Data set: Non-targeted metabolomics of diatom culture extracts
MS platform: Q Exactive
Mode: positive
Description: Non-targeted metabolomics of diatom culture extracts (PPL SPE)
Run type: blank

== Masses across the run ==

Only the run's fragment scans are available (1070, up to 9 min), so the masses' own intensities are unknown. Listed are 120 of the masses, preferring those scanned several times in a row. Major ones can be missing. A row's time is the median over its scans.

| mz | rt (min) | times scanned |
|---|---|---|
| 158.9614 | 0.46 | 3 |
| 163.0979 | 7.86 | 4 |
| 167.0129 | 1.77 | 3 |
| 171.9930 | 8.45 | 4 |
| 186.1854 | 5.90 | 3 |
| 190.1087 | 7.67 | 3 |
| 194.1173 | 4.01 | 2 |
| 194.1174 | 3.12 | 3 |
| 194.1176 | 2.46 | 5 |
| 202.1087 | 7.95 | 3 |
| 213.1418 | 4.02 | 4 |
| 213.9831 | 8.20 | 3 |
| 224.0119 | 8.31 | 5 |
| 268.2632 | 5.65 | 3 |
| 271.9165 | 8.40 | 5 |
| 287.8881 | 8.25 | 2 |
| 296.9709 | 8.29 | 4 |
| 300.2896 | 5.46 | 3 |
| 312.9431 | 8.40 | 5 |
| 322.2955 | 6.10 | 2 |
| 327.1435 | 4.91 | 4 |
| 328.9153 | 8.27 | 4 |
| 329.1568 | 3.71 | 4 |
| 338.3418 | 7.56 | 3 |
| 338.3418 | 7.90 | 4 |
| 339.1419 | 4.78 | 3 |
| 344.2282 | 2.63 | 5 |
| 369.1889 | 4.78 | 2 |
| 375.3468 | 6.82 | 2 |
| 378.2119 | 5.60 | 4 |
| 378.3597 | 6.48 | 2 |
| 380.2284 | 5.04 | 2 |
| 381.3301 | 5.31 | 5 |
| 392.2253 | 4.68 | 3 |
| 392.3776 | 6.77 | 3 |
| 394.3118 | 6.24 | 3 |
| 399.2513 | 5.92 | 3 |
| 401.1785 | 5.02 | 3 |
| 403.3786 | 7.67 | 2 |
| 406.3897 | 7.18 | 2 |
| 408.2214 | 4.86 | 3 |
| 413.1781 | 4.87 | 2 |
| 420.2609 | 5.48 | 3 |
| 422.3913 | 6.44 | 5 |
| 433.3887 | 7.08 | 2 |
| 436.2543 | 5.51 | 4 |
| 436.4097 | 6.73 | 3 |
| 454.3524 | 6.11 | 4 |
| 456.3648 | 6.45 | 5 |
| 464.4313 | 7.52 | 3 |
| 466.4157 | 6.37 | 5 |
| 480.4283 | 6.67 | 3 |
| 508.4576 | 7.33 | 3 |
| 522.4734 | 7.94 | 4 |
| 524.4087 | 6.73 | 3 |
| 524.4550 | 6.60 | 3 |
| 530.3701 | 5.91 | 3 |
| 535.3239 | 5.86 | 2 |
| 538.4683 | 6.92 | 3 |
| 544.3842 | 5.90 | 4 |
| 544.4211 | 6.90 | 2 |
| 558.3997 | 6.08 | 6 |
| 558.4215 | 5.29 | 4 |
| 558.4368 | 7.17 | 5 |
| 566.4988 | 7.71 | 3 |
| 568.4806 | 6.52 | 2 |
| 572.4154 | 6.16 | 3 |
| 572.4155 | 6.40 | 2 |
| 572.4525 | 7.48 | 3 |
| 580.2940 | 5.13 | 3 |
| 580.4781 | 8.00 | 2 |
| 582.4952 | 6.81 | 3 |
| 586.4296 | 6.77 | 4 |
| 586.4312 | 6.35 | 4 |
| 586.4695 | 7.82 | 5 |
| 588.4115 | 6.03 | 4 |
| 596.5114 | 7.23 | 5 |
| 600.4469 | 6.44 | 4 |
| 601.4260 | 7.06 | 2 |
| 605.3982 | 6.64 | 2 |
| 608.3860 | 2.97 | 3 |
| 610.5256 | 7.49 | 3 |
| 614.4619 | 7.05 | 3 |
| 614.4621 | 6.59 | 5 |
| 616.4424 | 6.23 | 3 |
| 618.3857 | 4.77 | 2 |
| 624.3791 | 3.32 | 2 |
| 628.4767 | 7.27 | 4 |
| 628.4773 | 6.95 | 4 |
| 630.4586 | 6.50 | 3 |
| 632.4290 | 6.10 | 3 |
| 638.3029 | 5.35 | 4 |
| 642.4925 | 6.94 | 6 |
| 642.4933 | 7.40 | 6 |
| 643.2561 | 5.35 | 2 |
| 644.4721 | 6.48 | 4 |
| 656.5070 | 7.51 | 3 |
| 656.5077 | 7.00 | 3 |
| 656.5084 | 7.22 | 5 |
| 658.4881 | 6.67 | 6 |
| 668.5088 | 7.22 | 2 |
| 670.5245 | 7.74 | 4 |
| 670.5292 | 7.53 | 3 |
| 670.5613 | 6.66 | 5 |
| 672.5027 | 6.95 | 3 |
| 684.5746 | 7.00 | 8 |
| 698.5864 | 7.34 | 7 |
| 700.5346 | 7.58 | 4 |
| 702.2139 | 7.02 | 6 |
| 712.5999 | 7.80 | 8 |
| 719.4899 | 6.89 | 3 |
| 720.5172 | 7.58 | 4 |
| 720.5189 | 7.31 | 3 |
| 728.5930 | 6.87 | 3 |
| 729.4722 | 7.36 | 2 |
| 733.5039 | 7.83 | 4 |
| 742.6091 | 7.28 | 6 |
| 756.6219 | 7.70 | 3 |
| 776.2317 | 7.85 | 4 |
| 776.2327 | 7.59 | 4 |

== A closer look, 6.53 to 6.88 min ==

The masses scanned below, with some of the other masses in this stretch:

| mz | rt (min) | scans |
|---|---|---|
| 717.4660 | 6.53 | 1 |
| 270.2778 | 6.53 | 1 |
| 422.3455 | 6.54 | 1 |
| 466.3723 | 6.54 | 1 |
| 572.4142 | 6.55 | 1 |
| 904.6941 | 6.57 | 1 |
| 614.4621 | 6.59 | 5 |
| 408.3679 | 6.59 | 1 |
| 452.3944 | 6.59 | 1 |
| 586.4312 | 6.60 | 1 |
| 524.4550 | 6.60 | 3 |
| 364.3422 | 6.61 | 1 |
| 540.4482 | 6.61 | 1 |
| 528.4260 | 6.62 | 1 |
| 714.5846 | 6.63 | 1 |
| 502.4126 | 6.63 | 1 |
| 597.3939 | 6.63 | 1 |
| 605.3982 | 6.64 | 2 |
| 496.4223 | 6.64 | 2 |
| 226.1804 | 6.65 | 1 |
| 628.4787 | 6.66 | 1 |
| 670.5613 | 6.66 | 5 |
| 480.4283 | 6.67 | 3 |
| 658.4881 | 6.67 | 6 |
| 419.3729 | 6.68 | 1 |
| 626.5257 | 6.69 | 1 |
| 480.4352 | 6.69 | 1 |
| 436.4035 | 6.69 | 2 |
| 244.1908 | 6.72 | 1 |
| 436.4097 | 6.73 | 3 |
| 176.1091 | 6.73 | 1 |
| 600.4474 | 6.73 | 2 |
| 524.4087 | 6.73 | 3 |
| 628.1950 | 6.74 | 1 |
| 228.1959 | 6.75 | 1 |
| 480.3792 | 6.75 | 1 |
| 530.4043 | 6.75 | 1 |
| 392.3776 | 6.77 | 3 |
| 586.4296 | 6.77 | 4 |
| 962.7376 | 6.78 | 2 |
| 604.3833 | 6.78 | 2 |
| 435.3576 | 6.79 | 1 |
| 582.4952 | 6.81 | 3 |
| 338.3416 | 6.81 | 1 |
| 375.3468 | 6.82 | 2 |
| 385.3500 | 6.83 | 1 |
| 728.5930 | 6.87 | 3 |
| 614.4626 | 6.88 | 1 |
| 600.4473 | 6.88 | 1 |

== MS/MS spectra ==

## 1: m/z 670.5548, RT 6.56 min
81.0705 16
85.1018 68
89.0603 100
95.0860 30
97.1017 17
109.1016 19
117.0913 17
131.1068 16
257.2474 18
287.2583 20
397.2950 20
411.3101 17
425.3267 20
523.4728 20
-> Low-mass fragments fit 109.1016 C8H13+, 97.1017 C7H13+, 95.0860 C7H11+, 89.0603 C4H9O2+, 85.1018 C6H13+, 81.0705 C6H9+. Often a marker: 89.0603 (polyethylene glycol unit); isomers are possible.

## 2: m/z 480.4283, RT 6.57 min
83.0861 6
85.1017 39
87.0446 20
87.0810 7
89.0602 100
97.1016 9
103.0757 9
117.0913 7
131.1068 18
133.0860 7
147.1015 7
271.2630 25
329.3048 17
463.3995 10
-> Ion C26H58NO6+, likely [M+NH4]+ of C26H54O6; structure open.
Candidates for C26H54O6 [M+NH4]+, with the chance of each:
- CCCCCCCCCCCCCOCC(C)OCC(C)OCC(C)OCCOCCO (0.44)
- none of these (0.56)
Assigned peaks:
- 83.0861: C6H11+
- 85.1017: C6H13+
- 87.0446: C4H7O2+
- 87.0810: C5H11O+
- 97.1016: C7H13+
- 103.0757: C5H11O2+
- 117.0913: C6H13O2+
- 131.1068: C7H15O2+
- 147.1015: C7H15O3+
- 463.3995: C26H55O6+ loss of NH3

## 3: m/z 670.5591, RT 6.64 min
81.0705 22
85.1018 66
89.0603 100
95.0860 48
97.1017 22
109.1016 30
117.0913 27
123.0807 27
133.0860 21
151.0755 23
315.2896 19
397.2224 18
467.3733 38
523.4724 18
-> Tentative composition C39H76NO7+.
Assigned peaks:
- 81.0705: C6H9+
- 85.1018: C6H13+
- 95.0860: C7H11+
- 97.1017: C7H13+
- 109.1016: C8H13+
- 117.0913: C6H13O2+
- 123.0807: C8H11O+
- 151.0755: C9H11O2+
- 315.2896: C19H39O3+
- 467.3733: C28H51O5+
- 523.4724: C33H63O4+

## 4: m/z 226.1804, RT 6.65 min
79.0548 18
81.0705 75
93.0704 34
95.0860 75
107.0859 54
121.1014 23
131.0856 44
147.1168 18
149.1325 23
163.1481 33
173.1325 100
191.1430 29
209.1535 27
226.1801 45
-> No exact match. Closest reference: Brassylic acid, O=C(O)CCCCCCCCCCCC(=O)O ([M+H-H2O]+ 227.1642), shifted by -0.9840 (+HN -O). Ion formula C13H24NO2+. Probably O replaced by NH (such as acid to amide); the site is not known. The formula is firmer than the structure.
Assigned peaks:
- 79.0548: C6H7+
- 81.0705: C6H9+
- 93.0704: C7H9+
- 95.0860: C7H11+
- 107.0859: C8H11+
- 121.1014: C9H13+
- 131.0856: C10H11+
- 147.1168: C11H15+
- 149.1325: C11H17+ loss of C2H7NO2
- 163.1481: C12H19+ loss of CH5NO2
- 173.1325: C13H17+ loss of 2 H2O + NH3
- 191.1430: C13H19O+ loss of H2O + NH3
- 209.1535: C13H21O2+ loss of NH3
- 226.1801: precursor

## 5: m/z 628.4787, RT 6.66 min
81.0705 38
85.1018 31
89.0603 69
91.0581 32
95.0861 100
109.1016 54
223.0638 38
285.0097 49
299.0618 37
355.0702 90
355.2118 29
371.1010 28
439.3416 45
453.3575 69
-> Ion C35H66NO8+, likely [M+NH4]+ of C35H62O8; structure open.
Candidates for C35H62O8 [M+NH4]+, with the chance of each:
- CCCCCCCCCCC(O)C1CCC(C(O)CCC(O)C2CCC(CCCCCC(O)CC3=CC(C)OC3=O)O2)O1 (0.14)
- none of these (0.86)
Assigned peaks:
- 81.0705: C6H9+
- 85.1018: C6H13+
- 95.0861: C7H11+
- 109.1016: C8H13+
- 355.2118: C19H31O6+
- 439.3416: C26H47O5+
- 453.3575: C27H49O5+

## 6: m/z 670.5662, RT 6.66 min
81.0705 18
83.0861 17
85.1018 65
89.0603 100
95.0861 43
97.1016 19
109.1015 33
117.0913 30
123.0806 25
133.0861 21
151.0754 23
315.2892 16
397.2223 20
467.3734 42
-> Low-mass fragments fit 109.1015 C8H13+, 97.1016 C7H13+, 95.0861 C7H11+, 89.0603 C4H9O2+, 85.1018 C6H13+, 83.0861 C6H11+, 81.0705 C6H9+. Often a marker: 89.0603 (polyethylene glycol unit); isomers are possible.

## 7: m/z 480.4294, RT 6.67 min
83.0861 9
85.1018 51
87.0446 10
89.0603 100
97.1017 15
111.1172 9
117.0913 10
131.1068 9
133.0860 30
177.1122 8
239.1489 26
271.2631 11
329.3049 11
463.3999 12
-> [M+NH4]+ of C26H54O6; a weak lead is 2-[2-[2-[2-(2-hexadecoxyethoxy)ethoxy]ethoxy]ethoxy]ethanol, CCCCCCCCCCCCCCCCOCCOCCOCCOCCOCCO or something close to it. Likely class: Organooxygen compounds.
Candidates for C26H54O6 [M+NH4]+, with the chance of each:
- 2-[2-[2-[2-(2-hexadecoxyethoxy)ethoxy]ethoxy]ethoxy]ethanol, CCCCCCCCCCCCCCCCOCCOCCOCCOCCOCCO (0.34)
- none of these (0.66)
Assigned peaks:
- 83.0861: C6H11+
- 85.1018: C6H13+
- 87.0446: C4H7O2+
- 97.1017: C7H13+
- 111.1172: C8H15+
- 117.0913: C6H13O2+
- 131.1068: C7H15O2+
- 239.1489: C10H23O6+
- 463.3999: C26H55O6+ loss of NH3

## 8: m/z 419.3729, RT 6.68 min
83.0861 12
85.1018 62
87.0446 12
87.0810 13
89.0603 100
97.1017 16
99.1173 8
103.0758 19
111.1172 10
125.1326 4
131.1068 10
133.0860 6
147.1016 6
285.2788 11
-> Ion C24H51O5+, likely [M+H]+ of C24H50O5; structure open.
Candidates for C24H50O5 [M+H]+, with the chance of each:
- CCCCCCCCCCCCOCC(C)OCC(C)OCC(C)OCC(C)O (0.24)
- CCCCCCCCCCCCCCOCC(C)OCC(C)OCCOCCO (0.16)
- none of these (0.60)
Assigned peaks:
- 83.0861: C6H11+
- 85.1018: C6H13+
- 87.0446: C4H7O2+
- 87.0810: C5H11O+
- 97.1017: C7H13+
- 99.1173: C7H15+
- 103.0758: C5H11O2+
- 111.1172: C8H15+
- 125.1326: C9H17+
- 131.1068: C7H15O2+
- 147.1016: C7H15O3+
- 285.2788: C18H37O2+

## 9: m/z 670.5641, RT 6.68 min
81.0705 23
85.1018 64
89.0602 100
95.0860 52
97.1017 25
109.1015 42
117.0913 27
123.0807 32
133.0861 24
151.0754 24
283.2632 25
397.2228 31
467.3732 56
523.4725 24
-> Tentative composition C39H76NO7+.
Assigned peaks:
- 81.0705: C6H9+
- 85.1018: C6H13+
- 95.0860: C7H11+
- 97.1017: C7H13+
- 109.1015: C8H13+
- 117.0913: C6H13O2+
- 123.0807: C8H11O+
- 151.0754: C9H11O2+
- 283.2632: C18H35O2+
- 467.3732: C28H51O5+
- 523.4725: C33H63O4+

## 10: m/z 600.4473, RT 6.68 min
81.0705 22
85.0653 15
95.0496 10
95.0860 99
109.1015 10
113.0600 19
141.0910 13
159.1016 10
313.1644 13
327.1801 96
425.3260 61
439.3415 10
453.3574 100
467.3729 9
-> Tentative composition C33H62NO8+.
Assigned peaks:
- 81.0705: C6H9+
- 85.0653: C5H9O+
- 95.0496: C6H7O+
- 95.0860: C7H11+
- 109.1015: C8H13+
- 113.0600: C6H9O2+
- 141.0910: C8H13O2+
- 159.1016: C8H15O3+
- 313.1644: C16H25O6+
- 327.1801: C17H27O6+
- 425.3260: C25H45O5+
- 439.3415: C26H47O5+
- 453.3574: C27H49O5+
- 467.3729: C28H51O5+

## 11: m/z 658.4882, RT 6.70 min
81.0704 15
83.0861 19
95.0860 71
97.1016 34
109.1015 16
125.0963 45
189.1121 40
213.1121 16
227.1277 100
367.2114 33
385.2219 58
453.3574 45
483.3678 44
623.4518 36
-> Tentative composition C36H68NO9+.
Assigned peaks:
- 81.0704: C6H9+
- 83.0861: C6H11+
- 95.0860: C7H11+
- 97.1016: C7H13+
- 109.1015: C8H13+
- 125.0963: C8H13O+
- 189.1121: C9H17O4+
- 213.1121: C11H17O4+
- 227.1277: C12H19O4+
- 385.2219: C20H33O7+
- 453.3574: C27H49O5+
- 483.3678: C28H51O6+
- 623.4518: C36H63O8+ loss of H2O + NH3

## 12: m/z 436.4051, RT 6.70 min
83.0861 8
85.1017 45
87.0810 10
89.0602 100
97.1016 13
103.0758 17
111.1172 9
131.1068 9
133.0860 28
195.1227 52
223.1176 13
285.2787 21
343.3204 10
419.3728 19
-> Low-mass fragments fit 111.1172 C8H15+, 97.1016 C7H13+, 89.0602 C4H9O2+, 87.0810 C5H11O+, 85.1017 C6H13+, 83.0861 C6H11+. Often a marker: 89.0602 (polyethylene glycol unit); isomers are possible.

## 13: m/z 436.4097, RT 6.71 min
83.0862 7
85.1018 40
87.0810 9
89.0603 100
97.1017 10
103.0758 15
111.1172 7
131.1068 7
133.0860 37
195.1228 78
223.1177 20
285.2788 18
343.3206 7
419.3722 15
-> Low-mass fragments fit 111.1172 C8H15+, 97.1017 C7H13+, 89.0603 C4H9O2+, 87.0810 C5H11O+, 85.1018 C6H13+, 83.0862 C6H11+. Often a marker: 89.0603 (polyethylene glycol unit); isomers are possible.

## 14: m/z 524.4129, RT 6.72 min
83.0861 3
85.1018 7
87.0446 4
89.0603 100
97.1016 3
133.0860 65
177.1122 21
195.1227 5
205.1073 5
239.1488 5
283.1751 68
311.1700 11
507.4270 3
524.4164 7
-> Ion C27H58NO8+, likely [M+NH4]+ of C27H54O8; structure open.
Assigned peaks:
- 85.1018: C6H13+
- 195.1227: C8H19O5+
- 205.1073: C9H17O5+
- 239.1488: C10H23O6+
- 283.1751: C12H27O7+
- 311.1700: C13H27O8+
- 524.4164: precursor

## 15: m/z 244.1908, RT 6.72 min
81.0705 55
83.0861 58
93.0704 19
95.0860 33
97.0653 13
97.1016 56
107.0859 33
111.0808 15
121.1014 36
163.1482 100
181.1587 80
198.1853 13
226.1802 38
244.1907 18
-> Ion formula C13H26NO3+; adduct and structure open.
Assigned peaks:
- 81.0705: C6H9+
- 83.0861: C6H11+
- 93.0704: C7H9+
- 95.0860: C7H11+
- 97.0653: C6H9O+
- 97.1016: C7H13+
- 107.0859: C8H11+
- 111.0808: C7H11O+
- 121.1014: C9H13+
- 163.1482: C12H19+
- 181.1587: C12H21O+ loss of CH5NO2
- 198.1853: C12H24NO+ loss of CH2O2
- 226.1802: C13H24NO2+ loss of H2O
- 244.1907: precursor

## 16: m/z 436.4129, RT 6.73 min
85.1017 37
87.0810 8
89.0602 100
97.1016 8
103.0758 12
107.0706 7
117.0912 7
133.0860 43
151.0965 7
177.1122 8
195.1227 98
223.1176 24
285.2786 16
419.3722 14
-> Low-mass fragments fit 107.0706 C4H11O3+, 97.1016 C7H13+, 89.0602 C4H9O2+, 87.0810 C5H11O+, 85.1017 C6H13+. Often a marker: 89.0602 (polyethylene glycol unit); isomers are possible.

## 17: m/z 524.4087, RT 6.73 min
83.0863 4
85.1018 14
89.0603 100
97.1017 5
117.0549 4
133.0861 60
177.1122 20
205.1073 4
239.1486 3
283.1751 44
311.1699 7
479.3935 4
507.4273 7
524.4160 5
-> Low-mass fragments fit 97.1017 C7H13+, 89.0603 C4H9O2+, 85.1018 C6H13+. Often a marker: 89.0603 (polyethylene glycol unit); isomers are possible.

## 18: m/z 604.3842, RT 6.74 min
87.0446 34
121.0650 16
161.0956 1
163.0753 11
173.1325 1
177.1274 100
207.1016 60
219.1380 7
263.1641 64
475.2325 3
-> Likely Cc1cc(CCC(=O)OCCOCCOCCOC(=O)CCc2cc(C)c(O)c(C(C)(C)C)c2)cc(C(C)(C)C)c1O (C34H50O8, [M+NH4]+).
Candidates for C34H50O8 [M+NH4]+, with the chance of each:
- Cc1cc(CCC(=O)OCCOCCOCCOC(=O)CCc2cc(C)c(O)c(C(C)(C)C)c2)cc(C(C)(C)C)c1O (0.85)
- none of these (0.15)
Assigned peaks:
- 87.0446: C4H7O2+
- 121.0650: C8H9O+
- 163.0753: C10H11O2+
- 177.1274: C12H17O+
- 207.1016: C12H15O3+
- 219.1380: C14H19O2+
- 263.1641: C16H23O3+

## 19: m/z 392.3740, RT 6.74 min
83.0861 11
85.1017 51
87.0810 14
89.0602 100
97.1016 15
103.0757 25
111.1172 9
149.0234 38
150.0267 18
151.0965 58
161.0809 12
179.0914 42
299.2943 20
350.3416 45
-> Ion C22H50NO4+, likely [M+NH4]+ of C22H46O4; structure open.
Candidates for C22H46O4 [M+NH4]+, with the chance of each:
- 2-[2-(2-hexadecoxyethoxy)ethoxy]ethanol, CCCCCCCCCCCCCCCCOCCOCCOCCO (0.46)
- none of these (0.54)
Assigned peaks:
- 83.0861: C6H11+
- 85.1017: C6H13+
- 87.0810: C5H11O+
- 97.1016: C7H13+
- 103.0757: C5H11O2+
- 111.1172: C8H15+
- 151.0965: C6H15O4+
- 299.2943: C19H39O2+

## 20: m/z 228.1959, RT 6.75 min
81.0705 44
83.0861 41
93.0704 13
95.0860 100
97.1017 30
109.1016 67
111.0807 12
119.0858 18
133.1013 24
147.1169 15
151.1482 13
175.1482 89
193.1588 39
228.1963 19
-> Ion formula C13H26NO2+; adduct and structure open.
Assigned peaks:
- 81.0705: C6H9+
- 83.0861: C6H11+
- 93.0704: C7H9+
- 95.0860: C7H11+
- 97.1017: C7H13+
- 109.1016: C8H13+
- 111.0807: C7H11O+
- 119.0858: C9H11+
- 133.1013: C10H13+
- 147.1169: C11H15+
- 151.1482: C11H19+ loss of C2H7NO2
- 175.1482: C13H19+ loss of 2 H2O + NH3
- 193.1588: C13H21O+ loss of H2O + NH3
- 228.1963: precursor

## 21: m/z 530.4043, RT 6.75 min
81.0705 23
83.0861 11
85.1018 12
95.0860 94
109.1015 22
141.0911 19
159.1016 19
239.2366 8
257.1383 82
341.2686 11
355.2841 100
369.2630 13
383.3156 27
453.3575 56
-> Tentative composition C29H56NO7+.
Assigned peaks:
- 81.0705: C6H9+
- 83.0861: C6H11+
- 85.1018: C6H13+
- 95.0860: C7H11+
- 109.1015: C8H13+
- 141.0911: C8H13O2+
- 159.1016: C8H15O3+
- 239.2366: C16H31O+
- 257.1383: C13H21O5+
- 341.2686: C20H37O4+
- 355.2841: C21H39O4+
- 369.2630: C21H37O5+
- 383.3156: C23H43O4+
- 453.3575: C27H49O5+ loss of C2H7NO2

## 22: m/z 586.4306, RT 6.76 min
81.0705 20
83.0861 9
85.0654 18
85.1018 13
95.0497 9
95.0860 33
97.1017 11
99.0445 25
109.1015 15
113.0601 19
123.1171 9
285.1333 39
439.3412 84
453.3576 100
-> Tentative composition C32H60NO8+.
Assigned peaks:
- 81.0705: C6H9+
- 83.0861: C6H11+
- 85.0654: C5H9O+
- 85.1018: C6H13+
- 95.0497: C6H7O+
- 95.0860: C7H11+
- 97.1017: C7H13+
- 99.0445: C5H7O2+
- 109.1015: C8H13+
- 113.0601: C6H9O2+
- 123.1171: C9H15+
- 285.1333: C14H21O6+
- 439.3412: C26H47O5+
- 453.3576: C27H49O5+

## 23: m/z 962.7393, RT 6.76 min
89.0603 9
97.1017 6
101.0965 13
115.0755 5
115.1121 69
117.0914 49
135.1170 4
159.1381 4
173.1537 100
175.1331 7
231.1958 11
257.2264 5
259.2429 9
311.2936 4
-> Tentative composition C49H104NO16+.
Candidates for C49H100O16 [M+NH4]+, with the chance of each:
- CCCCOCC(C)OCC(C)OCC(C)OCC(C)OCC(C)OCC(C)OCC(C)OCC(C)OCC(C)OCC(C)OCC(C)OCC(C)OCC(C)OCC(C)OCC(C)O (in silico) (0.13)
- none of these (0.87)
Assigned peaks:
- 89.0603: C4H9O2+
- 97.1017: C7H13+
- 101.0965: C6H13O+
- 115.0755: C6H11O2+
- 115.1121: C7H15O+
- 117.0914: C6H13O2+
- 135.1170: C10H15+
- 159.1381: C9H19O2+
- 173.1537: C10H21O2+
- 175.1331: C9H19O3+
- 231.1958: C13H27O3+
- 257.2264: C19H29+
- 259.2429: C19H31+

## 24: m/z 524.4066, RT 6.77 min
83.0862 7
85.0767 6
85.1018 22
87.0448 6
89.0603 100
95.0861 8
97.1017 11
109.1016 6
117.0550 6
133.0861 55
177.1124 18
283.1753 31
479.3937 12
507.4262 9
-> Low-mass fragments fit 117.0550 C5H9O3+, 109.1016 C8H13+, 97.1017 C7H13+, 95.0861 C7H11+, 89.0603 C4H9O2+, 87.0448 C4H7O2+, 85.1018 C6H13+, 85.0767 C4H9N2+, 83.0862 C6H11+. Often a marker: 89.0603 (polyethylene glycol unit); isomers are possible.

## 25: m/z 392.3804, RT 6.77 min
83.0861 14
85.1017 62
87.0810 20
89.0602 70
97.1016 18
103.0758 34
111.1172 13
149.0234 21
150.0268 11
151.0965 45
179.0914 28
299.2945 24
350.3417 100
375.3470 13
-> Low-mass fragments fit 111.1172 C8H15+, 97.1016 C7H13+, 89.0602 C4H9O2+, 87.0810 C5H11O+, 85.1017 C6H13+, 83.0861 C6H11+. Often a marker: 89.0602 (polyethylene glycol unit); isomers are possible.

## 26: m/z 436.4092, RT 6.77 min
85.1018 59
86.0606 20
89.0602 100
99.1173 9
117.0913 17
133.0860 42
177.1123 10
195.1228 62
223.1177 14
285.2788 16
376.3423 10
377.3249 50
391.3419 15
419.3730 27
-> Low-mass fragments fit 99.1173 C7H15+, 89.0602 C4H9O2+, 86.0606 C4H8NO+, 85.1018 C6H13+. Often a marker: 89.0602 (polyethylene glycol unit); isomers are possible.

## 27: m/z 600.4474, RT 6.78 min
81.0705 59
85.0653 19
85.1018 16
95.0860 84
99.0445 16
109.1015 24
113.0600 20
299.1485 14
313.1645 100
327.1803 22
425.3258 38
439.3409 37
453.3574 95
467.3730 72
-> Ranked ion formulas (unconfirmed): C33H62NO8+ 0.71. Assuming C33H62NO8+: peaks explained: 467.3730 C28H51O5+, 453.3574 C27H49O5+, 439.3409 C26H47O5+, 425.3258 C25H45O5+, 327.1803 C17H27O6+, 313.1645 C16H25O6+, 299.1485 C15H23O6+, 113.0600 C6H9O2+, 109.1015 C8H13+, 99.0445 C5H7O2+, 95.0860 C7H11+, 85.1018 C6H13+, 85.0653 C5H9O+, 81.0705 C6H9+.

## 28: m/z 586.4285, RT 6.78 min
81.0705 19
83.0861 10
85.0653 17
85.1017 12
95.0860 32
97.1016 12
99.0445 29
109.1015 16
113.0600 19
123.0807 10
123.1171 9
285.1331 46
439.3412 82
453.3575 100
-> Tentative composition C32H60NO8+.
Assigned peaks:
- 81.0705: C6H9+
- 83.0861: C6H11+
- 85.0653: C5H9O+
- 85.1017: C6H13+
- 95.0860: C7H11+
- 97.1016: C7H13+
- 99.0445: C5H7O2+
- 109.1015: C8H13+
- 113.0600: C6H9O2+
- 123.0807: C8H11O+
- 123.1171: C9H15+
- 285.1331: C14H21O6+
- 439.3412: C26H47O5+
- 453.3575: C27H49O5+

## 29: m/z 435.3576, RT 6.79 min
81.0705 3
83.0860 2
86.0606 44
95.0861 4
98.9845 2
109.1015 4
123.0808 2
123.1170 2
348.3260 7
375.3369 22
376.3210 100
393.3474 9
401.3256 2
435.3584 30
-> Tentative composition C26H47N2O3+.
Candidates for C26H46N2O3 [M+H]+, with the chance of each:
- CCCCCCCCCCCCC1C(=O)NC2(CC(C)(C)N(C(C)=O)C(C)(C)C2)C1=O (0.08)
- none of these (0.92)
Assigned peaks:
- 86.0606: C4H8NO+
- 348.3260: C23H42NO+ loss of C3H5NO2
- 375.3369: C24H43N2O+ loss of C2H4O2
- 376.3210: C24H42NO2+ loss of C2H5NO
- 393.3474: C24H45N2O2+ loss of C2H2O
- 435.3584: precursor

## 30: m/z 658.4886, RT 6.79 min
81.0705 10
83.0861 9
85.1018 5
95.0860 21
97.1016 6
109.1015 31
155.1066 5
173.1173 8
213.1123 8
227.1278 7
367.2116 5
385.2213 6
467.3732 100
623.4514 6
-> Tentative composition C36H68NO9+.
Assigned peaks:
- 81.0705: C6H9+
- 83.0861: C6H11+
- 85.1018: C6H13+
- 95.0860: C7H11+
- 97.1016: C7H13+
- 109.1015: C8H13+
- 155.1066: C9H15O2+
- 173.1173: C9H17O3+
- 213.1123: C11H17O4+
- 227.1278: C12H19O4+
- 385.2213: C20H33O7+
- 467.3732: C28H51O5+
- 623.4514: C36H63O8+ loss of H2O + NH3

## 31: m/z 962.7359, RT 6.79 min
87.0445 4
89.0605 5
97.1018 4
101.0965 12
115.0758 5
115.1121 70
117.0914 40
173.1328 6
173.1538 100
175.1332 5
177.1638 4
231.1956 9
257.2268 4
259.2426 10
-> Tentative composition C49H104NO16+.
Candidates for C49H100O16 [M+NH4]+, with the chance of each:
- CCCCOCC(C)OCC(C)OCC(C)OCC(C)OCC(C)OCC(C)OCC(C)OCC(C)OCC(C)OCC(C)OCC(C)OCC(C)OCC(C)OCC(C)OCC(C)O (in silico) (0.13)
- none of these (0.87)
Assigned peaks:
- 89.0605: C4H9O2+
- 97.1018: C7H13+
- 101.0965: C6H13O+
- 115.0758: C6H11O2+
- 115.1121: C7H15O+
- 117.0914: C6H13O2+
- 173.1328: C13H17+
- 173.1538: C10H21O2+
- 175.1332: C9H19O3+
- 231.1956: C13H27O3+
- 257.2268: C19H29+
- 259.2426: C19H31+

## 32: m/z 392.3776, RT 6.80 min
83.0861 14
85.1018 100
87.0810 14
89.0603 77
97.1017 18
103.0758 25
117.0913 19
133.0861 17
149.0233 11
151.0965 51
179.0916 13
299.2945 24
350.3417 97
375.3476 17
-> Low-mass fragments fit 97.1017 C7H13+, 89.0603 C4H9O2+, 87.0810 C5H11O+, 85.1018 C6H13+, 83.0861 C6H11+. Often a marker: 89.0603 (polyethylene glycol unit); isomers are possible.

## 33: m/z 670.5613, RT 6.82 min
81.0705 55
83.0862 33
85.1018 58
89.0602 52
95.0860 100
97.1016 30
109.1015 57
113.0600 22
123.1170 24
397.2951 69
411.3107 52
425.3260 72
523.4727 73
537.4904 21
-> Tentative composition C39H76NO7+.
Assigned peaks:
- 81.0705: C6H9+
- 83.0862: C6H11+
- 85.1018: C6H13+
- 95.0860: C7H11+
- 97.1016: C7H13+
- 109.1015: C8H13+
- 113.0600: C6H9O2+
- 123.1170: C9H15+
- 397.2951: C23H41O5+
- 411.3107: C24H43O5+
- 425.3260: C25H45O5+
- 523.4727: C33H63O4+
- 537.4904: C34H65O4+

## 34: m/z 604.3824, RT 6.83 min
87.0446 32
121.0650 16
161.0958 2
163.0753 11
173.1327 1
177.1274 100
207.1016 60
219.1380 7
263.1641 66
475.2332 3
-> Likely Cc1cc(CCC(=O)OCCOCCOCCOC(=O)CCc2cc(C)c(O)c(C(C)(C)C)c2)cc(C(C)(C)C)c1O (C34H50O8, [M+NH4]+).
Candidates for C34H50O8 [M+NH4]+, with the chance of each:
- Cc1cc(CCC(=O)OCCOCCOCCOC(=O)CCc2cc(C)c(O)c(C(C)(C)C)c2)cc(C(C)(C)C)c1O (0.85)
- none of these (0.15)
Assigned peaks:
- 87.0446: C4H7O2+
- 121.0650: C8H9O+
- 163.0753: C10H11O2+
- 177.1274: C12H17O+
- 207.1016: C12H15O3+
- 219.1380: C14H19O2+
- 263.1641: C16H23O3+

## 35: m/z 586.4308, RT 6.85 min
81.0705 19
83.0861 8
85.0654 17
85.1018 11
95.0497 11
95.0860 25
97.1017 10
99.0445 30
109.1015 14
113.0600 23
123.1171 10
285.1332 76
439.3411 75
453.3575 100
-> Tentative composition C32H60NO8+.
Assigned peaks:
- 81.0705: C6H9+
- 83.0861: C6H11+
- 85.0654: C5H9O+
- 85.1018: C6H13+
- 95.0497: C6H7O+
- 95.0860: C7H11+
- 97.1017: C7H13+
- 99.0445: C5H7O2+
- 109.1015: C8H13+
- 113.0600: C6H9O2+
- 123.1171: C9H15+
- 285.1332: C14H21O6+
- 439.3411: C26H47O5+
- 453.3575: C27H49O5+

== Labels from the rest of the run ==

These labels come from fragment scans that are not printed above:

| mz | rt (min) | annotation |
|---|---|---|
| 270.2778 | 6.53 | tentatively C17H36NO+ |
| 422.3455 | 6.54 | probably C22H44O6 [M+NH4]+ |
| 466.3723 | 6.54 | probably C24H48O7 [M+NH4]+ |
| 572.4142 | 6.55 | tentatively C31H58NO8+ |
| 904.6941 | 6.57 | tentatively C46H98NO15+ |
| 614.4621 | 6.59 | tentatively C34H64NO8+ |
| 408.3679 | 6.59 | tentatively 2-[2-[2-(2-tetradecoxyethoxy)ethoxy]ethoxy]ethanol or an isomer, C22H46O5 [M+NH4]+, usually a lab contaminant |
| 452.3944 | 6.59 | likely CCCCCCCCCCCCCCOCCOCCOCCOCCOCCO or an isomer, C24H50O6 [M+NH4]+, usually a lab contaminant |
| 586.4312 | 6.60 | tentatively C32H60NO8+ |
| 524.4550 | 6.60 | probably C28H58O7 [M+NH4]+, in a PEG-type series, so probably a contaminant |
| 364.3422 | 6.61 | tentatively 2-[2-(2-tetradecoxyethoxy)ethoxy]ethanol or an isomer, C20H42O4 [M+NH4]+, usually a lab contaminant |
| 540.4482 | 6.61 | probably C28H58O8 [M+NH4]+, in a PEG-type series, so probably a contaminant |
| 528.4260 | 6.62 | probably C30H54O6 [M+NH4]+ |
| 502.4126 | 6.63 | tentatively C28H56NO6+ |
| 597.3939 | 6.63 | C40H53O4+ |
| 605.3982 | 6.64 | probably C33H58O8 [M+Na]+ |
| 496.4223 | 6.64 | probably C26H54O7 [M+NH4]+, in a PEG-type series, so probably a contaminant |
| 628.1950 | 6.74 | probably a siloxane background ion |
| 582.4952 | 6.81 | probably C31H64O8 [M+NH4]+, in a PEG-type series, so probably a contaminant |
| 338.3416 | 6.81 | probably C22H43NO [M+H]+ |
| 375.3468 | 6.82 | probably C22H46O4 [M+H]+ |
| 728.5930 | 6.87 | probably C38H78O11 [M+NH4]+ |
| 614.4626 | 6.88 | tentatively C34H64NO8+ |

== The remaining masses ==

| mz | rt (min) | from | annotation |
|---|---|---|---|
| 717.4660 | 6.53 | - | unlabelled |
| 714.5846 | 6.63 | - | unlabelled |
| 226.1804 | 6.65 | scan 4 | C13H24NO2+ |
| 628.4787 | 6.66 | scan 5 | probably C35H62O8 [M+NH4]+ |
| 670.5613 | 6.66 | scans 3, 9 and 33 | tentatively C39H76NO7+ |
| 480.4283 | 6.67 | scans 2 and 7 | tentatively 2-[2-[2-[2-(2-hexadecoxyethoxy)ethoxy]ethoxy]ethoxy]ethanol or an isomer, C26H54O6 [M+NH4]+, usually a lab contaminant |
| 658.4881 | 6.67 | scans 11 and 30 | tentatively C36H68NO9+ |
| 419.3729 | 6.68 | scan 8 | probably C24H50O5 [M+H]+ |
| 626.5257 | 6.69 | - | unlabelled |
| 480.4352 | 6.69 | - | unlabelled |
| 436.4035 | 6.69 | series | probably an ethoxylated polymer, in a series 44.026 Da apart in neutral mass |
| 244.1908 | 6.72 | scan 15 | C13H26NO3+ |
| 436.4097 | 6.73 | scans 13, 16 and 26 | unlabelled |
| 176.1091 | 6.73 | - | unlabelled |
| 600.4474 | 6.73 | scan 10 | tentatively C33H62NO8+ |
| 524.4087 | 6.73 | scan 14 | probably C27H54O8 [M+NH4]+ |
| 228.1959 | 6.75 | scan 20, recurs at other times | C13H26NO2+ (perhaps background, or a peak's tail) |
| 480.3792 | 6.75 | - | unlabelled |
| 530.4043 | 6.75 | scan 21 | tentatively C29H56NO7+ |
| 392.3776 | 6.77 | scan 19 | probably C22H46O4 [M+NH4]+, in a PEG-type series, so probably a contaminant |
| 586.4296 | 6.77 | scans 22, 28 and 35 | tentatively C32H60NO8+ |
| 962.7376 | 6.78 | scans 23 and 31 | tentatively C49H104NO16+ |
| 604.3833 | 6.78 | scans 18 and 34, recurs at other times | likely Cc1cc(CCC(=O)OCCOCCOCCOC(=O)CCc2cc(C)c(O)c(C(C)(C)C)c2)cc(C(C)(C)C)c1O, C34H50O8 [M+NH4]+, usually a lab contaminant (perhaps background, or a peak's tail) |
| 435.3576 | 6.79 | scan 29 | tentatively C26H47N2O3+ |
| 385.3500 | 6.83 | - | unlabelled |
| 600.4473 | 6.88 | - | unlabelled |